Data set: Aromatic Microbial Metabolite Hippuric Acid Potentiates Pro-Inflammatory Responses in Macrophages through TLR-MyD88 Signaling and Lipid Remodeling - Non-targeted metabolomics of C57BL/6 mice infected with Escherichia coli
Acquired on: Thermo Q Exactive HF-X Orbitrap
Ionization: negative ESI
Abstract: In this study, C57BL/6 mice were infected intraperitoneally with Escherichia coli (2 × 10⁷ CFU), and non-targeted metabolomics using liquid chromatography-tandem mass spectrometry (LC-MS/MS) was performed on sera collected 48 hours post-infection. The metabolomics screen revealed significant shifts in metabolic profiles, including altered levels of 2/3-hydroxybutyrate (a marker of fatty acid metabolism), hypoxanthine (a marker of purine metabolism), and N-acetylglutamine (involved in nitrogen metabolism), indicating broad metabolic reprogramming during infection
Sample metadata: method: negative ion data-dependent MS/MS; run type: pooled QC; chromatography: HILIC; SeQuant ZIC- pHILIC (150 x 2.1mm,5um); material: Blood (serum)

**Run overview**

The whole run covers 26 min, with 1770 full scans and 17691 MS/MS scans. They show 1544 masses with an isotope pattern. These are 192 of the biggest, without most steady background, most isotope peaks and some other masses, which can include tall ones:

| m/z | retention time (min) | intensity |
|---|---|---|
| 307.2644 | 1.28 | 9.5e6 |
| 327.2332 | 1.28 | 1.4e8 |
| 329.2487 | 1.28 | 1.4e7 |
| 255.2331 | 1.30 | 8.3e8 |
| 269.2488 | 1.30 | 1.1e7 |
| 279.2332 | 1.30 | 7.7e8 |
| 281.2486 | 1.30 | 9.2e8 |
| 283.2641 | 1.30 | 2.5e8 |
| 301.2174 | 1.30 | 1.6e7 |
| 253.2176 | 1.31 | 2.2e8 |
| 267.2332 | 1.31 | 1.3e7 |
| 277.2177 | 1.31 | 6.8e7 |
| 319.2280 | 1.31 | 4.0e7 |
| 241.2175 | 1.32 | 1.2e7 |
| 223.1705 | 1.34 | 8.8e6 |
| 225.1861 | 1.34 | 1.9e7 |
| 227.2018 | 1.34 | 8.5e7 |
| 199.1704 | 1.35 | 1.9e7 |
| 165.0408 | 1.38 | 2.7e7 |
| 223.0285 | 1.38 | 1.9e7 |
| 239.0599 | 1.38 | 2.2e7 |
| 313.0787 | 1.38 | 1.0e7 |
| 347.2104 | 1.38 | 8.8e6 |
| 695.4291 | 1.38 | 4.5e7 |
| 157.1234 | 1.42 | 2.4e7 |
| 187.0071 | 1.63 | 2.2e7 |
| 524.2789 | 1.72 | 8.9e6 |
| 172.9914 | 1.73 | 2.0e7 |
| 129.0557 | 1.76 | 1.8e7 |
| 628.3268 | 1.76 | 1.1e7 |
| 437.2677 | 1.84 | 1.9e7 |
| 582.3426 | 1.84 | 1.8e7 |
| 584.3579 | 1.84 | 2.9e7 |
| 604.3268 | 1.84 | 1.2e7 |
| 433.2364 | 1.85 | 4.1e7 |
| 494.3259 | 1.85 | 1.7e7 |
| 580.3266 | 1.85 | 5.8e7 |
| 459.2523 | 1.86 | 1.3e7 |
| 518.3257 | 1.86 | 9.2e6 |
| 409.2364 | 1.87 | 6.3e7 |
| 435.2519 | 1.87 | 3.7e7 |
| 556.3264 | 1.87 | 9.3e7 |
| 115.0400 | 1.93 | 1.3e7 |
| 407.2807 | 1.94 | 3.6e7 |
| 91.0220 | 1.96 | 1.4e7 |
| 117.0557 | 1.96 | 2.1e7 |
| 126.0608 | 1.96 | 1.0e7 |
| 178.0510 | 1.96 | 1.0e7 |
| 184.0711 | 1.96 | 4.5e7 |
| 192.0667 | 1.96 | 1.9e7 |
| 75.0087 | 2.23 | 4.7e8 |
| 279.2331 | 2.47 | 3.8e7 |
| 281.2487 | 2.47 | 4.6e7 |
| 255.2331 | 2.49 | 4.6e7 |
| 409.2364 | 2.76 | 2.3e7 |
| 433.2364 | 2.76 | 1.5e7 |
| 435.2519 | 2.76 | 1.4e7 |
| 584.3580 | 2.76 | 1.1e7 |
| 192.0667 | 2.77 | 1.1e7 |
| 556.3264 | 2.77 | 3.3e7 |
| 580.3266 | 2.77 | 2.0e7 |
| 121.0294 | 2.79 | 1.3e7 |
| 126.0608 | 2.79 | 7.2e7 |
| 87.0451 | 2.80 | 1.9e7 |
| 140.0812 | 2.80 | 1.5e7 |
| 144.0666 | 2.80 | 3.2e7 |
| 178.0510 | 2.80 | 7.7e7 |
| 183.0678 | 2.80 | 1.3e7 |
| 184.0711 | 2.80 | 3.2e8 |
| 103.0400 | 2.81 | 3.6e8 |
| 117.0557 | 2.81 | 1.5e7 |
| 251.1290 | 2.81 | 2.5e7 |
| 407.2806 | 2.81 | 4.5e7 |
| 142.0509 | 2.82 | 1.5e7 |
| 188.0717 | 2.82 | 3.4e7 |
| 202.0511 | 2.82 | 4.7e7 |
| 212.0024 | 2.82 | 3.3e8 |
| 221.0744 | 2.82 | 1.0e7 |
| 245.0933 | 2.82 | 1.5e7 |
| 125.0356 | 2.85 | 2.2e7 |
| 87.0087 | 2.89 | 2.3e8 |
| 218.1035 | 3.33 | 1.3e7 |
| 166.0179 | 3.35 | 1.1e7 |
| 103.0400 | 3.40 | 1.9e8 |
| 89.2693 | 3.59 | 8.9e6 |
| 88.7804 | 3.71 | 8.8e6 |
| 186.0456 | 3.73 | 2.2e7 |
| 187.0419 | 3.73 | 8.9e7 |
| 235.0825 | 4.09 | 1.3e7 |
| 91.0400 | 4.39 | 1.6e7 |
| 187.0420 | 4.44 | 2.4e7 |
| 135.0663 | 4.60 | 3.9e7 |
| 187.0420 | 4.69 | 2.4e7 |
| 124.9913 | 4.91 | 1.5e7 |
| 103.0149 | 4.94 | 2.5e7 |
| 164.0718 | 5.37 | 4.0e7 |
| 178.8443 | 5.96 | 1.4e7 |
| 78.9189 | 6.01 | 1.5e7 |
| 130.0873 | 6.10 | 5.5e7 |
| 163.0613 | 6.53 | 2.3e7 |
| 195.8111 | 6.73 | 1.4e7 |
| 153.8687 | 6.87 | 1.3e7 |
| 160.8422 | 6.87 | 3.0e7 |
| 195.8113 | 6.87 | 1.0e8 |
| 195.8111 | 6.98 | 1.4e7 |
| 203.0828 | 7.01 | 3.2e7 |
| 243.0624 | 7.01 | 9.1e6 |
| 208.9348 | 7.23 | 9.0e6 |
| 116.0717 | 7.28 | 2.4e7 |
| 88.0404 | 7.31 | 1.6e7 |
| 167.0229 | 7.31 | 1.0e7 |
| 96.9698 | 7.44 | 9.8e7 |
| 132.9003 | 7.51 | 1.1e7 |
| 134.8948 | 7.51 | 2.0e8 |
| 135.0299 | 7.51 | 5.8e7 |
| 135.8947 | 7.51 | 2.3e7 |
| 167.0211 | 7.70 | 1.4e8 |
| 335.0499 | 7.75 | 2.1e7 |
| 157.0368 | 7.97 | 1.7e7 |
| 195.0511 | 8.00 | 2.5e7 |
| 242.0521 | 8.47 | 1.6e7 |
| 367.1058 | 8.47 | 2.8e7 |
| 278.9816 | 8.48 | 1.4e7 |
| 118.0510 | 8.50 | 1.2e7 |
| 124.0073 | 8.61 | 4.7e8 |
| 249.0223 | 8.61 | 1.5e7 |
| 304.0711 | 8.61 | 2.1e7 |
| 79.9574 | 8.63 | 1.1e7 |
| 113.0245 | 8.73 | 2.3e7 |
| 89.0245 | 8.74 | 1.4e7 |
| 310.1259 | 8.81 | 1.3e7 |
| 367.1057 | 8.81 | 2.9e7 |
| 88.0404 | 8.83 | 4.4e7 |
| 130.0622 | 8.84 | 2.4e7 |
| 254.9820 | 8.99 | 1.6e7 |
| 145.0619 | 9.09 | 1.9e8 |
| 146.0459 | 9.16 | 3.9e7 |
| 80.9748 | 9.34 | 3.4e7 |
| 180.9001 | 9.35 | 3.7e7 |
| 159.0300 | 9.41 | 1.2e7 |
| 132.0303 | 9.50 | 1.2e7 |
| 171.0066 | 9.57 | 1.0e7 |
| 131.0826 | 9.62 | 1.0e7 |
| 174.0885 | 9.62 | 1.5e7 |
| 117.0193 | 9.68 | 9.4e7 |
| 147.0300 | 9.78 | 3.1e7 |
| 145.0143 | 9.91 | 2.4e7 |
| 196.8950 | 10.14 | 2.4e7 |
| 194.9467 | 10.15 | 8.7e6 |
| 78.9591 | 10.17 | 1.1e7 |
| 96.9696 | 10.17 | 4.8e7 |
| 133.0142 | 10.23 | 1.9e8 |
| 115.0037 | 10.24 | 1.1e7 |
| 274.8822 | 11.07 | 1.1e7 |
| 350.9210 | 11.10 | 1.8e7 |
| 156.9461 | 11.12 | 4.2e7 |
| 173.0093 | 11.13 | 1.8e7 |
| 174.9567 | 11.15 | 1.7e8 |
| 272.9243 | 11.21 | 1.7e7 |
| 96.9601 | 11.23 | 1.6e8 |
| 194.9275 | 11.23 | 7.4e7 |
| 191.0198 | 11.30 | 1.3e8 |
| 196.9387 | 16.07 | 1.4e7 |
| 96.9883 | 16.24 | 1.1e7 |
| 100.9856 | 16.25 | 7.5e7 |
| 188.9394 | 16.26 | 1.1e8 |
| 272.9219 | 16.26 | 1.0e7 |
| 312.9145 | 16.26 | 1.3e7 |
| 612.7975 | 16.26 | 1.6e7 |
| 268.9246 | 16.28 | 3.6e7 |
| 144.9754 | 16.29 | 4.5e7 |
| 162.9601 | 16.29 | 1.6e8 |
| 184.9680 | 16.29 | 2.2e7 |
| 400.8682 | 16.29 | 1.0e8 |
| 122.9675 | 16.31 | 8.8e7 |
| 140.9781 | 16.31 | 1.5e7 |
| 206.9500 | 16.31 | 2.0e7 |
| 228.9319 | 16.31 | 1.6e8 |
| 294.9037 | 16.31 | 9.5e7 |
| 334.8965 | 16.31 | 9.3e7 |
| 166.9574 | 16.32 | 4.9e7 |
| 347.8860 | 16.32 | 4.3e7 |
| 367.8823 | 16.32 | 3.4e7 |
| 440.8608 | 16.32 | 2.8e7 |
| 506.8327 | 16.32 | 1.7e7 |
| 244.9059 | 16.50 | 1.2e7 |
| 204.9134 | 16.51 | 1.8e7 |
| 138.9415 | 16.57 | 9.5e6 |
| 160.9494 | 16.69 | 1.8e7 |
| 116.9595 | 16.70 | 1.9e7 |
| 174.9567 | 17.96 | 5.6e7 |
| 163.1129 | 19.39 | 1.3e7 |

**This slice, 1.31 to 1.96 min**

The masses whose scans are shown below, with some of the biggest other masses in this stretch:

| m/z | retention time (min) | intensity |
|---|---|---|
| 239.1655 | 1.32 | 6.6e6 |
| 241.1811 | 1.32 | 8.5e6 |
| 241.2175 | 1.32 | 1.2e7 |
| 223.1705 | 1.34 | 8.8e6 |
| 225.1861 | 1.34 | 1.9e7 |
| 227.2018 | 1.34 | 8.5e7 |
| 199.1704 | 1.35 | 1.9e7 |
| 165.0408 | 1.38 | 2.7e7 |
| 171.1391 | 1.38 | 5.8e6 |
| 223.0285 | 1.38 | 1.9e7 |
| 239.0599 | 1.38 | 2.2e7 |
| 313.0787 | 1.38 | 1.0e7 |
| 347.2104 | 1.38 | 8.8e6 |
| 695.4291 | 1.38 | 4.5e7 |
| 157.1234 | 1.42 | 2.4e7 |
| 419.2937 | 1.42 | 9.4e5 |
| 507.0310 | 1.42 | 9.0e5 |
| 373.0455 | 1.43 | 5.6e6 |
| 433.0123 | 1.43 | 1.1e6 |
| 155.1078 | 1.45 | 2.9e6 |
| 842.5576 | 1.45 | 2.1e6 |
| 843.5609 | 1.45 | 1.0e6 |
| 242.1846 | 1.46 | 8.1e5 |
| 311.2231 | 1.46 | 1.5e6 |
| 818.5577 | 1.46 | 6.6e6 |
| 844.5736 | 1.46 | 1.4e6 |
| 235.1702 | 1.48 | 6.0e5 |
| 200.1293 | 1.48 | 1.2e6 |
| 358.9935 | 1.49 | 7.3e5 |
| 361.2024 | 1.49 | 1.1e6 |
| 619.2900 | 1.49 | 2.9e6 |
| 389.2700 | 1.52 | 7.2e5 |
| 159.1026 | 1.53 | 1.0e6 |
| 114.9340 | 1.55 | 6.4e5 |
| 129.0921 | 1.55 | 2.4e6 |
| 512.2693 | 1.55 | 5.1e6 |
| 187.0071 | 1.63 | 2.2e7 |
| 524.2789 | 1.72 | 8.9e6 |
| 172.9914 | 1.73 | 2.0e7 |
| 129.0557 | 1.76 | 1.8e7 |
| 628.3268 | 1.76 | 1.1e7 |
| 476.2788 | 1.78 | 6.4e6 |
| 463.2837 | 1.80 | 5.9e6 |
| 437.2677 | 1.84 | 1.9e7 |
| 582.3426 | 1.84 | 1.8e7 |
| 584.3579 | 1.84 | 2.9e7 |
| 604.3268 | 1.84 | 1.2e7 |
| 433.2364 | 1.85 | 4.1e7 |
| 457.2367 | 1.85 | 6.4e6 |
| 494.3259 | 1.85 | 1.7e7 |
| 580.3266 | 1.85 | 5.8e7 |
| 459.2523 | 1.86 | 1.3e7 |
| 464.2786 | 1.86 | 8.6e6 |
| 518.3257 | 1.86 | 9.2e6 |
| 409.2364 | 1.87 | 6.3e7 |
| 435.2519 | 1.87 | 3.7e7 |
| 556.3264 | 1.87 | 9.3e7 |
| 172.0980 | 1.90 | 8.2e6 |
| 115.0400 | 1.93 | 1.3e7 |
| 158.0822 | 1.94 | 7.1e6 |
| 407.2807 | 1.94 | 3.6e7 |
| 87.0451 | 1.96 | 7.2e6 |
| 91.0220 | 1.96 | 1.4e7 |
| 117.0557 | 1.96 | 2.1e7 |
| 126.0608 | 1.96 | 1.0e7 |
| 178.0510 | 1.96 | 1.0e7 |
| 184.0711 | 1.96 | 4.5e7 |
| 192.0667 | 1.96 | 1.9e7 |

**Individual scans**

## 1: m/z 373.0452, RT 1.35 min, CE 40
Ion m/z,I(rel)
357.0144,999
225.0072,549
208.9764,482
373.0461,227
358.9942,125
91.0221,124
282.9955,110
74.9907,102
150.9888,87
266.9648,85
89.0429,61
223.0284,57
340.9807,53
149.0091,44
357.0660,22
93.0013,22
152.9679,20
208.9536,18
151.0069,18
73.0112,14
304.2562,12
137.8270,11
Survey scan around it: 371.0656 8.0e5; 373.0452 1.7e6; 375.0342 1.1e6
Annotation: Ranked ion formulas (unconfirmed): C15H18ClN2O3S2- 0.09.

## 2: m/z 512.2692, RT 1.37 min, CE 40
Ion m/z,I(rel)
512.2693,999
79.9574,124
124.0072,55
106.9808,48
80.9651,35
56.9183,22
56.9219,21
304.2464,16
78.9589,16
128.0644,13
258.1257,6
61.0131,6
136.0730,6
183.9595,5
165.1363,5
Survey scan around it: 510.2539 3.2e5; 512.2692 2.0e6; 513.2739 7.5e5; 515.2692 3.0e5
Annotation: C26H42NO7S-; most likely C26H43NO7S as [M-H]-. No structure assigned. Class: Steroids and steroid derivatives.
Chance of each structure for C26H43NO7S [M-H]-:
  CC(C=CC(=O)NCCS(=O)(=O)O)C1CCC2C3C(O)C(O)C4CC(O)CCC4(C)C3CCC12C (9%)
  CC(CCC(=O)NCCS(=O)(=O)O)C1CCC2C3C(O)C=C4CC(O)CCC4(C)C3CC(O)C12C (in silico) (4%)
  other (87%)
Peak formulas, by exact mass:
  80.9651 HO3S-
  106.9808 C2H3O3S-
  124.0072 C2H6NO3S-
  512.2693 precursor

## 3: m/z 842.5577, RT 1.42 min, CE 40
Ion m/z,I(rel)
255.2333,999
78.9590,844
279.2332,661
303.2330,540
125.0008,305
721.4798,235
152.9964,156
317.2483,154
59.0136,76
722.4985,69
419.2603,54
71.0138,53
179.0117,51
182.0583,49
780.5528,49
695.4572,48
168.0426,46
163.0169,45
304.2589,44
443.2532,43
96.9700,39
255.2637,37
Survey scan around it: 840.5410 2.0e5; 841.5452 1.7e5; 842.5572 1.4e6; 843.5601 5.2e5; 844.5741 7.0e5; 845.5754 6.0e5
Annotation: Not annotated.

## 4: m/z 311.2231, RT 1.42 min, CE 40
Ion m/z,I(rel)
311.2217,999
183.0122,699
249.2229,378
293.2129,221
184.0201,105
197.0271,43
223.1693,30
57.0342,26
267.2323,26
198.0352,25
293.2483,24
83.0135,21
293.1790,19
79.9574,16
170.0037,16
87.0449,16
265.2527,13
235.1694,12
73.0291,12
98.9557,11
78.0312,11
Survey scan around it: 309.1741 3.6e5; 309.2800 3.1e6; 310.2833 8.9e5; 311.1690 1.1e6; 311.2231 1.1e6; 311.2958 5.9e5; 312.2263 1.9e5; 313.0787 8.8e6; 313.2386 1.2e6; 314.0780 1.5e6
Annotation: Composition C18H31O4-; not identified further. The spectrum may be mixed.

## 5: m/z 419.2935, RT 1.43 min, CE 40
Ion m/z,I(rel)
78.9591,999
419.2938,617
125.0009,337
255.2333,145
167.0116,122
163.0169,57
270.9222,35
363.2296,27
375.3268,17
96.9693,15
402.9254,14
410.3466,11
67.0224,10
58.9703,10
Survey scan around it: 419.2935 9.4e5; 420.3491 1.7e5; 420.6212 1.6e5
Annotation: Ranked ion formulas (unconfirmed): C22H44O5P- 0.64. Top candidate: [M-H]- of C22H45O5P. Under C22H44O5P-: fragment formulas: 255.2333 C16H31O2-, 167.0116 C4H8O5P-, 163.0169 C5H8O4P-, 125.0009 C2H6O4P-, 78.9591 O3P-.

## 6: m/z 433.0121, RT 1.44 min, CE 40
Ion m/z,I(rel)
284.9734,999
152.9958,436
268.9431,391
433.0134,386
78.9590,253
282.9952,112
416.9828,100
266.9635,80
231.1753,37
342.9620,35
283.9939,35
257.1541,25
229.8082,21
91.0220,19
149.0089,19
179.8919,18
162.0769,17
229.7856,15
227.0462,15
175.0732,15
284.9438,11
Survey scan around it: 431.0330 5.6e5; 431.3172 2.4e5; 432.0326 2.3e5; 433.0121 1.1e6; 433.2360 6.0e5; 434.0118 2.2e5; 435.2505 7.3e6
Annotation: Likely inorganic or metal-containing ion.

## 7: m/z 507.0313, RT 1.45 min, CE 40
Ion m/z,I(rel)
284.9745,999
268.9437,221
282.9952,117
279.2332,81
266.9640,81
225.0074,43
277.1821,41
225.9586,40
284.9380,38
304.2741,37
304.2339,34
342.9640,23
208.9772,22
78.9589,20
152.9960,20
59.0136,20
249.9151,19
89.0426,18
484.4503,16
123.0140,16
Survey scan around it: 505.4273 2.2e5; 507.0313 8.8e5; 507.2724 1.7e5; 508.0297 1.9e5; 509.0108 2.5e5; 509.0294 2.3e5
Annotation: Likely inorganic or metal-containing ion.

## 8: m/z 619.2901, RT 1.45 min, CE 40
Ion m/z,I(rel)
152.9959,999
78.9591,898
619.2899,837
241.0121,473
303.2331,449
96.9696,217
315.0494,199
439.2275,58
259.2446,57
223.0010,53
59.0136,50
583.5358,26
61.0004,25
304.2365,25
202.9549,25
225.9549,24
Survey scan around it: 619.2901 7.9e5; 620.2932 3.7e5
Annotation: A weak lead: LPI 20:4, C29H49O12P, [M-H]-.
Peak formulas, by exact mass:
  59.0136 C2H3O2-
  78.9591 O3P-
  96.9696 H2O4P-
  152.9959 C3H6O5P-
  223.0010 C6H8O7P-
  241.0121 C6H10O8P-
  303.2331 C20H31O2-
  315.0494 C9H16O10P-
  619.2899 precursor

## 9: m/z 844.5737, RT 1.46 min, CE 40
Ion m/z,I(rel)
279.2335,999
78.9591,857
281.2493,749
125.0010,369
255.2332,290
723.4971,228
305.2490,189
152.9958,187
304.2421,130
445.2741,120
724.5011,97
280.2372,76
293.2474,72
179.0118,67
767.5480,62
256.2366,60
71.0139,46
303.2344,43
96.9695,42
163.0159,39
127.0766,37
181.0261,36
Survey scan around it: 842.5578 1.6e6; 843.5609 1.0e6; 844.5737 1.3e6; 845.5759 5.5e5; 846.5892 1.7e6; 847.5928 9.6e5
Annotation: Best ion formula, uncertain: C45H83NO11P-.
Chance of each structure for C45H84NO11P [M-H]-:
  CCCCCCCCC=CCCCCCCCC(=O)OCC(COP(=O)(O)OCCNC(=O)OCCOC)OC(=O)CCCCCCCC=CCCCCCCCC (13%)
  other (87%)
Peak formulas, by exact mass:
  71.0139 C3H3O2-
  78.9591 O3P-
  96.9695 H2O4P-
  125.0010 C2H6O4P-
  152.9958 C3H6O5P-
  179.0118 C5H8O5P-
  255.2332 C16H31O2-
  279.2335 C18H31O2-
  281.2493 C18H33O2-
  305.2490 C20H33O2-
  445.2741 C30H37O3-
  723.4971 C41H72O8P-

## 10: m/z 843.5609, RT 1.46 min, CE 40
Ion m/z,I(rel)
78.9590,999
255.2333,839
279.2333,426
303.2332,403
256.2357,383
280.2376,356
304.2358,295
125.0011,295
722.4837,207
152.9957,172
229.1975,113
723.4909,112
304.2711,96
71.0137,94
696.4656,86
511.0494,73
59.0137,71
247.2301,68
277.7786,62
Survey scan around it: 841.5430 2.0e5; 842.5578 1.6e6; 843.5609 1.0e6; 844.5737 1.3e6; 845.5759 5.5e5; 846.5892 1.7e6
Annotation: No confident match or formula.

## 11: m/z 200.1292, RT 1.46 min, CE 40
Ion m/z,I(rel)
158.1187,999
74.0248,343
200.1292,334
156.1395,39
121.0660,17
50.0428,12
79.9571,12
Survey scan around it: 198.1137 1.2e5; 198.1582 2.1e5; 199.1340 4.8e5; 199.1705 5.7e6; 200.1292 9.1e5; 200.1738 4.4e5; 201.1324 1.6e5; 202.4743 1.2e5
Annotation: C10H18NO3-; most likely C10H19NO3 as [M-H]-. No structure assigned. Class: Carboxylic acids and derivatives.
Chance of each structure for C10H19NO3 [M-H]-:
  N-Acetylaminooctanoic acid, CCCCCCC(NC(C)=O)C(=O)O (13%)
  other (87%)
Peak formulas, by exact mass:
  74.0248 C2H4NO2-
  158.1187 C8H16NO2- loss of C2H2O
  200.1292 precursor

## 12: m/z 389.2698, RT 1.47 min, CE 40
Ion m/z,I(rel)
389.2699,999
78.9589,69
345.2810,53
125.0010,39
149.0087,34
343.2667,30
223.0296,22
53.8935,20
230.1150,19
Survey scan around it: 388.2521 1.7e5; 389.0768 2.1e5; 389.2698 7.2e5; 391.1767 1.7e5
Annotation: Best ion formula, uncertain: C24H37O4-.

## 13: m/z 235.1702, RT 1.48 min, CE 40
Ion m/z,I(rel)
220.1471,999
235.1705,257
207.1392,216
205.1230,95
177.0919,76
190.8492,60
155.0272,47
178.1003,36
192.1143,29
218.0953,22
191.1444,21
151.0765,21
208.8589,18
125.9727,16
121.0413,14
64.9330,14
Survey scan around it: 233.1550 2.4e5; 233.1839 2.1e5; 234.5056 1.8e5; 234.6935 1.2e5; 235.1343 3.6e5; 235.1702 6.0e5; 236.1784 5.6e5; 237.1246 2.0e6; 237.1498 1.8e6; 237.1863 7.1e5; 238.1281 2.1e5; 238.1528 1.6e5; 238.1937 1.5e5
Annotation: C15H23O2-; most likely C15H24O2 as [M-H]-. No structure assigned.
Chance of each structure for C15H24O2 [M-H]-:
  2,6-di-tert-butyl-4-methoxyphenol, COc1cc(C(C)(C)C)c(O)c(C(C)(C)C)c1 (30%)
  2,5-Di-tert-butyl-4-methoxyphenol, COc1cc(C(C)(C)C)c(O)cc1C(C)(C)C (16%)
  other (54%)
Peak formulas, by exact mass:
  177.0919 C11H13O2- loss of C4H10
  205.1230 C13H17O2- loss of C2H6
  207.1392 C13H19O2- loss of C2H4
  220.1471 C14H20O2-•
  235.1705 precursor

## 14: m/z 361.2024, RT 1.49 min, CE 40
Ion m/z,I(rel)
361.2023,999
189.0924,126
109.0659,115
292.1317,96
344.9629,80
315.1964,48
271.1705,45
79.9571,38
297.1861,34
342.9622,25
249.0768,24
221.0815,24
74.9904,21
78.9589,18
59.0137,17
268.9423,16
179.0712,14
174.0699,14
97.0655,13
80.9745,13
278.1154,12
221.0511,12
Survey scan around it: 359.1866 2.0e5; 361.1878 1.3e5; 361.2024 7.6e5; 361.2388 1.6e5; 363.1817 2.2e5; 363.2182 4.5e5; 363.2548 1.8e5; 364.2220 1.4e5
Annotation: Composition C21H29O5-; not identified further.
Peak formulas, by exact mass:
  59.0137 C2H3O2-
  97.0655 C6H9O-
  109.0659 C7H9O-
  179.0712 C10H11O3-
  189.0924 C12H13O2-
  221.0815 C12H13O4-
  249.0768 C13H13O5-
  271.1705 C18H23O2- loss of C3H6O3
  292.1317 C16H20O5-•
  297.1861 C20H25O2- loss of CH2O2 + H2O
  315.1964 C20H27O3- loss of CH2O2
  361.2023 precursor

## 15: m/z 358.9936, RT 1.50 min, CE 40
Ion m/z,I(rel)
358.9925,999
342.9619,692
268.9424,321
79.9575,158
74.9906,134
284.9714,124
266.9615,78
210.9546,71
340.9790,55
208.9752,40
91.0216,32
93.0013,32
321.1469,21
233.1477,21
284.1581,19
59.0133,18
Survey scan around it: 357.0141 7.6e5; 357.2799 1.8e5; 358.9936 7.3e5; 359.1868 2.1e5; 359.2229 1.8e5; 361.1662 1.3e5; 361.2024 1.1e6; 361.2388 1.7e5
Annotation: Likely inorganic or metal-containing ion.

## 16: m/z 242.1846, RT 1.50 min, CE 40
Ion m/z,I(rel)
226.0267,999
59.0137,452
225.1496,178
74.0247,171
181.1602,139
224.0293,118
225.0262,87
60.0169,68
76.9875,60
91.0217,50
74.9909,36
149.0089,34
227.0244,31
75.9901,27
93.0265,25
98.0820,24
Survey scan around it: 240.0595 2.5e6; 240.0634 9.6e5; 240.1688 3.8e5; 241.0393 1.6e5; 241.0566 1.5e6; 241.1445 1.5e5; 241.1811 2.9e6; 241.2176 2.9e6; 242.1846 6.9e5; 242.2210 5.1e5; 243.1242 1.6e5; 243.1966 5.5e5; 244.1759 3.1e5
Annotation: Unassigned.

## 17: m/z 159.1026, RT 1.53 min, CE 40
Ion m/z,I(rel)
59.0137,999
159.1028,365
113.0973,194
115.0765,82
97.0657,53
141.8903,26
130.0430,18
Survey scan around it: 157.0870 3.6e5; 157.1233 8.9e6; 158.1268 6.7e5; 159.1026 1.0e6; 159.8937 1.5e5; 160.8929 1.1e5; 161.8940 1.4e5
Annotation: Composition C8H15O3-; not identified further.
Peak formulas, by exact mass:
  59.0137 C2H3O2-
  97.0657 C6H9O- loss of C2H6O2
  113.0973 C7H13O- loss of CH2O2
  115.0765 C6H11O2- loss of C2H4O
  159.1028 precursor

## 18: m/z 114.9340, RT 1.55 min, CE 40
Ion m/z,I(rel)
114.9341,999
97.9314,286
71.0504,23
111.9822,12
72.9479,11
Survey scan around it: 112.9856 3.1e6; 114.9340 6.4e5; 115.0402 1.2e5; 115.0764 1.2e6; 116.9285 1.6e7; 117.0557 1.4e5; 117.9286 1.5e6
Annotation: Likely inorganic or metal-containing ion. The spectrum may be mixed.

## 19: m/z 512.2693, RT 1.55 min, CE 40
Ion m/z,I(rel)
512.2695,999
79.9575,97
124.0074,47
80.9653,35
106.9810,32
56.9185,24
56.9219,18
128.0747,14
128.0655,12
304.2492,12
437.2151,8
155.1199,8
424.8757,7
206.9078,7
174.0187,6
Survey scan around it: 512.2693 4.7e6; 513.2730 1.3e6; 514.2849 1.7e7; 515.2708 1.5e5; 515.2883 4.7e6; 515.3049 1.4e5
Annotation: C26H42NO7S-; most likely C26H43NO7S as [M-H]-. No structure assigned. Class: Steroids and steroid derivatives.
Chance of each structure for C26H43NO7S [M-H]-:
  CC(C=CC(=O)NCCS(=O)(=O)O)C1CCC2C3C(O)C(O)C4CC(O)CCC4(C)C3CCC12C (9%)
  CC(CCC(=O)NCCS(=O)(=O)O)C1CCC2C3C(O)C=C4CC(O)CCC4(C)C3CC(O)C12C (in silico) (4%)
  other (87%)
Peak formulas, by exact mass:
  80.9653 HO3S-
  106.9810 C2H3O3S-
  124.0074 C2H6NO3S-
  304.2492 C16H34NO4-
  512.2695 precursor

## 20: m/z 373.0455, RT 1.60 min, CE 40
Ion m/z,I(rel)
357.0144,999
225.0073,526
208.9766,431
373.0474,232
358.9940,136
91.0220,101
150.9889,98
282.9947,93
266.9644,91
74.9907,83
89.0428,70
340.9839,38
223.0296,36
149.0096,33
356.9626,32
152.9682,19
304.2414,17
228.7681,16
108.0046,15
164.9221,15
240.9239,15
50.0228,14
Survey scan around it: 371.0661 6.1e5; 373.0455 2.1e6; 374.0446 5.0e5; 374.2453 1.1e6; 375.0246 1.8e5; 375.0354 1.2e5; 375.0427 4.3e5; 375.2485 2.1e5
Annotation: Ranked ion formulas (unconfirmed): C15H18ClN2O3S2- 0.15.

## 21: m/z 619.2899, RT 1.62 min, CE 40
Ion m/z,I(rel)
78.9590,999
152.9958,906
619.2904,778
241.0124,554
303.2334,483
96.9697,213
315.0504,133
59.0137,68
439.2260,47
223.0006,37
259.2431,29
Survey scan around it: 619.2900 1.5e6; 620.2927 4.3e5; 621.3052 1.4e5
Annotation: Level 3: LPI 20:4 | C29H49O12P | [M-H]-.
Peak formulas, by exact mass:
  59.0137 C2H3O2-
  78.9590 O3P-
  96.9697 H2O4P-
  152.9958 C3H6O5P-
  241.0124 C6H10O8P-
  303.2334 C20H31O2-
  315.0504 C16H11O7-
  439.2260 C23H36O6P-
  619.2904 precursor

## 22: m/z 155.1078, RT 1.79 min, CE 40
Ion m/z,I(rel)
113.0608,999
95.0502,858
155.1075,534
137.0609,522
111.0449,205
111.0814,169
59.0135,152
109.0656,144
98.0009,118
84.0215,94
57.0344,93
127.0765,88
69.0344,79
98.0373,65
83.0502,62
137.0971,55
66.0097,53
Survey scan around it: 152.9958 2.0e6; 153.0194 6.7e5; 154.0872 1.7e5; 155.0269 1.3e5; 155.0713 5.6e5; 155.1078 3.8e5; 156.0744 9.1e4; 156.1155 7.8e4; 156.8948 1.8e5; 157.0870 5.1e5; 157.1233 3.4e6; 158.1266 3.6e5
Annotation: C9H15O2-; most likely C9H16O2 as [M-H]-. No structure assigned.
Chance of each structure for C9H16O2 [M-H]-:
  Allyl hexanoate, C=CCOC(=O)CCCCC (8%)
  other (92%)
Peak formulas, by exact mass:
  57.0344 C3H5O- loss of C6H10O
  59.0135 C2H3O2- loss of C7H12
  69.0344 C4H5O- loss of C5H10O
  83.0502 C5H7O- loss of C4H8O
  95.0502 C6H7O- loss of C3H8O
  109.0656 C7H9O- loss of C2H6O
  111.0449 C6H7O2- loss of C3H8
  111.0814 C7H11O- loss of C2H4O
  113.0608 C6H9O2- loss of C3H6
  127.0765 C7H11O2- loss of C2H4
  137.0971 C9H13O- loss of H2O
  155.1075 precursor

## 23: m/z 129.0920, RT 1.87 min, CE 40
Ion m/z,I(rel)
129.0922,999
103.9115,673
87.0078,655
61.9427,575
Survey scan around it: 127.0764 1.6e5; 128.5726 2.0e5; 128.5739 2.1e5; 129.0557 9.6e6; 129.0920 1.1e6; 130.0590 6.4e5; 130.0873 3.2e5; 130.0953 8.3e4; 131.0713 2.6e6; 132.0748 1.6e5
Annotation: Best ion formula, uncertain: C7H13O2-. Some main peaks are unassigned, so the spectrum may be mixed. The spectrum may be mixed.

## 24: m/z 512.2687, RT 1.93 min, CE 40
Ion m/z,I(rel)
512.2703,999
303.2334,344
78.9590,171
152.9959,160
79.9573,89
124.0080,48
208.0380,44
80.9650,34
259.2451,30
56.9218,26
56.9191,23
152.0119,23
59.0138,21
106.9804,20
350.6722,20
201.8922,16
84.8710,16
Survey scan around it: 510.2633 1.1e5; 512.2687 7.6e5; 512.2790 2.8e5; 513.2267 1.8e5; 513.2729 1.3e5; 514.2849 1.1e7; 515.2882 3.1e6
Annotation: C26H42NO7S-; most likely C26H43NO7S as [M-H]-. No structure assigned. Class: Steroids and steroid derivatives.
Chance of each structure for C26H43NO7S [M-H]-:
  7-oxo-taurodeoxycholate, CC(CCC(=O)NCCS(=O)(=O)O)C1CCC2C3C(=O)CC4CC(O)CCC4(C)C3CC(O)C12C (35%)
  CC(C=CC(=O)NCCS(=O)(=O)O)C1CCC2C3C(O)C(O)C4CC(O)CCC4(C)C3CCC12C (16%)
  other (49%)
Peak formulas, by exact mass:
  59.0138 C2H3O2-
  106.9804 C2H3O3S-
  124.0080 C2H6NO3S-
  208.0380 C10H8O5-•
  303.2334 C20H31O2-
  512.2703 precursor

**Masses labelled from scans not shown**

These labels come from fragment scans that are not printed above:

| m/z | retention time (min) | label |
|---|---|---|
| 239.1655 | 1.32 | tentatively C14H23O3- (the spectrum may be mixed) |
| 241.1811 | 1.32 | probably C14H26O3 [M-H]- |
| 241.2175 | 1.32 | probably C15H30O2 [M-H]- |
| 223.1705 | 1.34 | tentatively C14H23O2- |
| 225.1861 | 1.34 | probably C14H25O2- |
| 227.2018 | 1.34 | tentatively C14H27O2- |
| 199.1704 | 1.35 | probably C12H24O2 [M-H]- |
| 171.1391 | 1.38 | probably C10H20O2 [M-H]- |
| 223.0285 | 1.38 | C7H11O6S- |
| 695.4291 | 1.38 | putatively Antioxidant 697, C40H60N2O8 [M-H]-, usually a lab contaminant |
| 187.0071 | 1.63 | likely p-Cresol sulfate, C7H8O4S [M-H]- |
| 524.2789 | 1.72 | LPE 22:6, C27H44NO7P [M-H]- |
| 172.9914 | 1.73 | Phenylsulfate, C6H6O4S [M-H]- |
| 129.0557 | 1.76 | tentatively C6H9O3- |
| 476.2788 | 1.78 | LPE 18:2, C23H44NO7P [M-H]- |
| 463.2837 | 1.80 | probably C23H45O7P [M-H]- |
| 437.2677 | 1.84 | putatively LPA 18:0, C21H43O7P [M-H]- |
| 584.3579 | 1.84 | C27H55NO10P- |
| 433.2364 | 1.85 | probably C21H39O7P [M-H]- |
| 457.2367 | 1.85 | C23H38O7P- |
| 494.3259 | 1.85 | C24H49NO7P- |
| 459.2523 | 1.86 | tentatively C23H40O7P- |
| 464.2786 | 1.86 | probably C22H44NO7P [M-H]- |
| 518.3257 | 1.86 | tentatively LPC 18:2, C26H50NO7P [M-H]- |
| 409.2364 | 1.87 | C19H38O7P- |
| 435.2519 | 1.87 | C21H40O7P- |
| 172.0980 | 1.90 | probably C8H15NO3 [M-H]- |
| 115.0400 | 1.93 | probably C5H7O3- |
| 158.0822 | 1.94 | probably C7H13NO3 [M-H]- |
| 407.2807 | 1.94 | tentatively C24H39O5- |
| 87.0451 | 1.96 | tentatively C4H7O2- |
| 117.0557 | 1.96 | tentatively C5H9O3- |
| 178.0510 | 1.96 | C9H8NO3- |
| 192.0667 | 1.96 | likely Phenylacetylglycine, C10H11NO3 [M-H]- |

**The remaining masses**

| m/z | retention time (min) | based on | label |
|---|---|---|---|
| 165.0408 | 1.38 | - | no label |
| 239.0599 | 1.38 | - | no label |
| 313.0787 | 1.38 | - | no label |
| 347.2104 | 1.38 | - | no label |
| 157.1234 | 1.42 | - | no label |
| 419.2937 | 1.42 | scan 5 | no label |
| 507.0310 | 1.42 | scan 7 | probably an inorganic or metal-containing ion |
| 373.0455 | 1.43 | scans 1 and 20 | no label |
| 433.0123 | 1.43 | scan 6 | probably an inorganic or metal-containing ion |
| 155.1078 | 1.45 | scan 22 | probably C9H16O2 [M-H]- |
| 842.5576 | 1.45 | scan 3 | no label |
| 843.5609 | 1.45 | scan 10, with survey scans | probably an isotope peak of 842.5576 |
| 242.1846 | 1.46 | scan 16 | no label |
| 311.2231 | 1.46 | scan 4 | probably C18H31O4- (the spectrum may be mixed) |
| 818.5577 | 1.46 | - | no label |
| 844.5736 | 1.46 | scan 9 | tentatively C45H83NO11P- |
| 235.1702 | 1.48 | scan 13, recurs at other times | probably C15H24O2 [M-H]- (perhaps background, or a peak's tail) |
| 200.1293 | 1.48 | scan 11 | probably C10H19NO3 [M-H]- |
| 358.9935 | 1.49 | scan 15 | probably an inorganic or metal-containing ion |
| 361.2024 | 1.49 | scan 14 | C21H29O5- |
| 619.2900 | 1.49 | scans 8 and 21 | LPI 20:4, C29H49O12P [M-H]- |
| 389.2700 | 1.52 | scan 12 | tentatively C24H37O4- |
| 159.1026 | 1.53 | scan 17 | C8H15O3- |
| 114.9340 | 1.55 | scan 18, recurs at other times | probably an inorganic or metal-containing ion (perhaps background, or a peak's tail) |
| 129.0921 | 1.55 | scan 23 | tentatively C7H13O2- (the spectrum may be mixed) |
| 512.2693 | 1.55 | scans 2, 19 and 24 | probably C26H43NO7S [M-H]- |
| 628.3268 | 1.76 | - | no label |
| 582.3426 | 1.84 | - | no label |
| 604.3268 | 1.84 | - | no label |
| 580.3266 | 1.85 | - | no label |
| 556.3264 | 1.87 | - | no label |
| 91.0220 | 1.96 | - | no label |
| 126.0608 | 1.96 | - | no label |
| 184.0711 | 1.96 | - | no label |